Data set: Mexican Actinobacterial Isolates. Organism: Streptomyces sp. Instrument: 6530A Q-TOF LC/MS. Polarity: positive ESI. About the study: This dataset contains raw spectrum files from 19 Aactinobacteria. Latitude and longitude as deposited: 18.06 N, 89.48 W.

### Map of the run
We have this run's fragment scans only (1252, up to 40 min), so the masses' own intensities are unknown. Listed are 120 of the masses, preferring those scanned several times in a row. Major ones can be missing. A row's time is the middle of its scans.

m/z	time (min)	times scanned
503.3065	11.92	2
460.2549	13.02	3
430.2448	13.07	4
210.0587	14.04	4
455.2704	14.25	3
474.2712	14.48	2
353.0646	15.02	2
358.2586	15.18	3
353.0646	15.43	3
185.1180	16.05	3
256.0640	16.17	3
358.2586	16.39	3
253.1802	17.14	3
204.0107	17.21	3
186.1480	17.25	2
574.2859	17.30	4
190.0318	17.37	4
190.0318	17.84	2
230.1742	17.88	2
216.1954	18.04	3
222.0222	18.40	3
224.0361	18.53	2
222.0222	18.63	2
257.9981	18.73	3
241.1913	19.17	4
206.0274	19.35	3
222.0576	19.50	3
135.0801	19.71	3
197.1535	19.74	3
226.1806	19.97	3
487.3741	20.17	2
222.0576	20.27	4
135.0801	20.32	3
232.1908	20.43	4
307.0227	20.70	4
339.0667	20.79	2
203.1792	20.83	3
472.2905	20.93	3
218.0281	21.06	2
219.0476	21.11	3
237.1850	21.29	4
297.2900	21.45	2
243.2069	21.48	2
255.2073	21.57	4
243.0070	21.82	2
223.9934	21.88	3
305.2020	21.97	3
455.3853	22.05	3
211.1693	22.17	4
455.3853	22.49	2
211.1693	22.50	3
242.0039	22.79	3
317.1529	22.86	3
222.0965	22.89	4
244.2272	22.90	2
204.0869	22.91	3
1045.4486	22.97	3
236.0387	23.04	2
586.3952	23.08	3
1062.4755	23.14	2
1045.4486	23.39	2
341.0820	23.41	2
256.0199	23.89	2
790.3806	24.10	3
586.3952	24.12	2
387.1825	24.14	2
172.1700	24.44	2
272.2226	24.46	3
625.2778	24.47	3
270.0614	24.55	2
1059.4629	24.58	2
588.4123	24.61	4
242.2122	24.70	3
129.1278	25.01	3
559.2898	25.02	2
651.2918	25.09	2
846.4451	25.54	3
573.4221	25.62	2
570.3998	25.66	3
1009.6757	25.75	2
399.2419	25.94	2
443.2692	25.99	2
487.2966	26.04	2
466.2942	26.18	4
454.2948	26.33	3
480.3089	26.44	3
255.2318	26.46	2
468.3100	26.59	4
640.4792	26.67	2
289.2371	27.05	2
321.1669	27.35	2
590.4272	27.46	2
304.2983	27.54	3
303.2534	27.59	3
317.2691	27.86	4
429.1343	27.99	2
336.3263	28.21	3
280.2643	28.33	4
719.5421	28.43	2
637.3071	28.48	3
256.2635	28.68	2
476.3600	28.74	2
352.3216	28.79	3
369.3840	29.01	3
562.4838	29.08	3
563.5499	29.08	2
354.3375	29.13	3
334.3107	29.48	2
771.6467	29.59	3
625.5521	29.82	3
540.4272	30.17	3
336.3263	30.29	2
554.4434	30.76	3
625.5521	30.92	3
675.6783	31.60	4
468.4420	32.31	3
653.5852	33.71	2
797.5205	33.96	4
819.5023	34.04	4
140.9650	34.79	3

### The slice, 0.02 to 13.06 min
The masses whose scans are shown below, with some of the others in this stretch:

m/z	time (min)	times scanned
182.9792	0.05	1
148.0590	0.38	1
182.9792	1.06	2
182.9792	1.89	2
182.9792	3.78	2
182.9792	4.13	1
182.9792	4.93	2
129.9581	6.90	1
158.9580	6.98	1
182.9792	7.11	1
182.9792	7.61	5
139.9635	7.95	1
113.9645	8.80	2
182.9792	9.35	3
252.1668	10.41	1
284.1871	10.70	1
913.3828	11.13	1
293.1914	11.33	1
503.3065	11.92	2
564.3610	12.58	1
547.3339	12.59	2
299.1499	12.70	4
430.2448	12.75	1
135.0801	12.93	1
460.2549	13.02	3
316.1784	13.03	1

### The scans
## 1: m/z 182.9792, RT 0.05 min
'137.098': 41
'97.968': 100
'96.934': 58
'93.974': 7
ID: Ion formula probably C3H4ClN2O5+. A better scan would help confirm this. Much of the strong signal is not assigned to this ion.

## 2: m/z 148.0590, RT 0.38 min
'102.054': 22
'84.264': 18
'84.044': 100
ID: Ion formula probably C5H10NO4+. A better scan would help confirm this. (p = 0.87).
Ranked candidates for C5H9NO4 [M+H]+:
- 0.39 glutamic acid, NC(CCC(=O)O)C(=O)O
- 0.04 3-(Carboxymethylamino)propanoic acid, O=C(O)CCNCC(=O)O
- 0.04 threo-beta-Methylaspartic acid, CC(C(=O)O)C(N)C(=O)O
- 0.53 something else
Peak assignments:
- 84.044 = C4H6NO+
- 102.054 = C4H8NO2+

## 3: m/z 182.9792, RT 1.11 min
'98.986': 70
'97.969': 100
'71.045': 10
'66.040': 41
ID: Likely inorganic or metal-containing ion. A better scan would help confirm this. (p = 0.76)

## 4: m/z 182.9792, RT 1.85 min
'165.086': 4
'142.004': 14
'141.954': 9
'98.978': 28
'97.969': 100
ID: Likely inorganic or metal-containing ion. A better scan would help confirm this. (p = 0.74)

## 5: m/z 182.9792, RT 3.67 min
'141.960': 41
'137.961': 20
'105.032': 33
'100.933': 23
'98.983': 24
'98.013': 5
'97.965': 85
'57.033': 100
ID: Likely inorganic or metal-containing ion. A better scan would help confirm this. (p = 0.74)

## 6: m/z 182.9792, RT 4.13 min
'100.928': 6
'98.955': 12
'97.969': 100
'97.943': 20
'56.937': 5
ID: Likely inorganic or metal-containing ion. (p = 0.80)

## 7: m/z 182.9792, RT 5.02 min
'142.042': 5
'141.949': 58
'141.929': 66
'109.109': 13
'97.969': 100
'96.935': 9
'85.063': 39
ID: Likely inorganic or metal-containing ion. A better scan would help confirm this. (p = 0.76)

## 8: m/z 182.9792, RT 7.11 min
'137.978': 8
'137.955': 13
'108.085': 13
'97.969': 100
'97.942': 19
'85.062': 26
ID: Likely inorganic or metal-containing ion. (p = 0.80)

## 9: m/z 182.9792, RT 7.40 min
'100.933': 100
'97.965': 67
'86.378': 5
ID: Likely inorganic or metal-containing ion. A better scan would help confirm this. (p = 0.78)

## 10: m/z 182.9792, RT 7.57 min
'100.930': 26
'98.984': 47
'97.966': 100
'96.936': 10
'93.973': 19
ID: Likely inorganic or metal-containing ion. A better scan would help confirm this. (p = 0.78)

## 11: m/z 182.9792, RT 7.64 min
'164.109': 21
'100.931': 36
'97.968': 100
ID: Likely inorganic or metal-containing ion. A better scan would help confirm this. (p = 0.78)

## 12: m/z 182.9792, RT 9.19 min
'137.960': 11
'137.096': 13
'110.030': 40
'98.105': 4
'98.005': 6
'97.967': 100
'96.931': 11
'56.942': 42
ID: Likely inorganic or metal-containing ion. A better scan would help confirm this. (p = 0.76)

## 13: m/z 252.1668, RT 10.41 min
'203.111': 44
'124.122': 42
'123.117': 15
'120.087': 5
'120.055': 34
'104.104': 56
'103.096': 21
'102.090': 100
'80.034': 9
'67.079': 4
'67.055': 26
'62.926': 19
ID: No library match. Formula: undetermined. Fragments with one fitting formula: 123.117 C9H15+, 67.055 C5H7+.

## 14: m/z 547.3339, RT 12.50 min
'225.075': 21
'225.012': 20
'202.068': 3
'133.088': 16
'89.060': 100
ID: [M+H]+ of C24H50O13, probably dodecaethylene glycol, OCCOCCOCCOCCOCCOCCOCCOCCOCCOCCOCCOCCO. (p = 0.89). Class: Organooxygen compounds.
Ranked candidates for C24H50O13 [M+H]+:
- 0.89 dodecaethylene glycol, OCCOCCOCCOCCOCCOCCOCCOCCOCCOCCOCCOCCO
- 0.11 something else
Peak assignments:
- 89.060 = C4H9O2+
- 225.075 = C11H13O5+

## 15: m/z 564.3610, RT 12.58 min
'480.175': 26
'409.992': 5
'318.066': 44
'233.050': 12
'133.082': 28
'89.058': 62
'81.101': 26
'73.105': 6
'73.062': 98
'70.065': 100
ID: Ion formula probably C24H54NO13+. Much of the strong signal is not assigned to this ion.

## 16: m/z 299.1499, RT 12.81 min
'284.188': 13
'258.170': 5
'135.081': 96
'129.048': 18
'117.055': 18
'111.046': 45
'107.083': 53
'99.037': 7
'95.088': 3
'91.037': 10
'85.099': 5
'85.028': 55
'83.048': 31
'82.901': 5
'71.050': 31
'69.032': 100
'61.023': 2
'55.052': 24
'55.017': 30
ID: Ion formula probably C15H23O6+. (p = 0.85).
Peak assignments:
- 55.017 = C3H3O+
- 69.032 = C4H5O+
- 71.050 = C4H7O+
- 83.048 = C5H7O+
- 85.028 = C4H5O2+
- 117.055 = C5H9O3+
- 135.081 = C9H11O+

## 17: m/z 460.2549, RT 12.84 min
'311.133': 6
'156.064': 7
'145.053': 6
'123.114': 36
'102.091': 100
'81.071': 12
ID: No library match. Ranked ion formulas (unconfirmed): C20H39NNaO9+, score 0.10. Fragments with one fitting formula: 81.071 C6H9+.

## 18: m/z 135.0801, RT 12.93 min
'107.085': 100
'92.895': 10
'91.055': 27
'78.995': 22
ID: Likely formula C9H10O ([M+H]+, ion C9H11O+). (p = 0.95).
Ranked candidates for C9H10O [M+H]+:
- 0.41 2,4-Dimethylbenzaldehyde, Cc1ccc(C=O)c(C)c1
- 0.12 1-ethenylbicyclo[2.2.1]hept-5-en-2-one, C=CC12C=CC(CC1=O)C2
- 0.06 3,4-Dimethylbenzaldehyde, Cc1ccc(C=O)cc1C
- 0.41 something else
Peak assignments:
- 91.055 = C7H7+
- 107.085 = C8H11+

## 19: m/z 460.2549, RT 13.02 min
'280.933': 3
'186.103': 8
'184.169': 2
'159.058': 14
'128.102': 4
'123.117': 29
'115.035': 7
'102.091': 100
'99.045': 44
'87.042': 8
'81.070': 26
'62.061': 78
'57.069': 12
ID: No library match. Formula: undetermined. Fragments with one fitting formula: 123.117 C9H15+, 81.070 C6H9+, 62.061 C2H8NO+, 57.069 C4H9+.

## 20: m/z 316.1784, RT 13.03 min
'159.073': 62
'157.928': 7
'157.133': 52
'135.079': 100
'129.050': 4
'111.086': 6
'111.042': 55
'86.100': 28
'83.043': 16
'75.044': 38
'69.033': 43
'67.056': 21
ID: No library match. Formula: undetermined. Fragments with one fitting formula: 75.044 C3H7O2+, 67.056 C5H7+.

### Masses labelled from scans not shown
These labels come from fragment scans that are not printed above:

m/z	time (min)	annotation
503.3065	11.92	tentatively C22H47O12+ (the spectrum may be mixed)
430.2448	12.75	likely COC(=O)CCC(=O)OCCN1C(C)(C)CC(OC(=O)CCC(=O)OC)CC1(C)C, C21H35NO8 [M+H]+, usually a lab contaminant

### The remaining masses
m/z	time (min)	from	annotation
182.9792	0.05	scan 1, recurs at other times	tentatively C3H4ClN2O5+ (the spectrum may be mixed) (perhaps background, or a peak's tail)
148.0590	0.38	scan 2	tentatively C5H10NO4+
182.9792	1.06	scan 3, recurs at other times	probably an inorganic or metal-containing ion (perhaps background, or a peak's tail)
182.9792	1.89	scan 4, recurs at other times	probably an inorganic or metal-containing ion (perhaps background, or a peak's tail)
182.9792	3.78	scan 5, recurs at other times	probably an inorganic or metal-containing ion (perhaps background, or a peak's tail)
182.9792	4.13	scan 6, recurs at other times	probably an inorganic or metal-containing ion (perhaps background, or a peak's tail)
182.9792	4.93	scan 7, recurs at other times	probably an inorganic or metal-containing ion (perhaps background, or a peak's tail)
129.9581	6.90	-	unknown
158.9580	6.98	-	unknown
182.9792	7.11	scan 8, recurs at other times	probably an inorganic or metal-containing ion (perhaps background, or a peak's tail)
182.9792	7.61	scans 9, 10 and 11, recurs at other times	probably an inorganic or metal-containing ion (perhaps background, or a peak's tail)
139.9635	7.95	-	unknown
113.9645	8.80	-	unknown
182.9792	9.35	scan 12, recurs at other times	probably an inorganic or metal-containing ion (perhaps background, or a peak's tail)
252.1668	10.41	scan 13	unknown
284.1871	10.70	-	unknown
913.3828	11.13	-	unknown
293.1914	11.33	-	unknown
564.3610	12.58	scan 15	tentatively C24H54NO13+ (the spectrum may be mixed)
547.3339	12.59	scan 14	likely dodecaethylene glycol, C24H50O13 [M+H]+, usually a lab contaminant
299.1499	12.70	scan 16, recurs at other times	tentatively C15H23O6+ (perhaps background, or a peak's tail)
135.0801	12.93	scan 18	probably C9H10O [M+H]+
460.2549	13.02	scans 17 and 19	unknown
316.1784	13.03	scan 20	unknown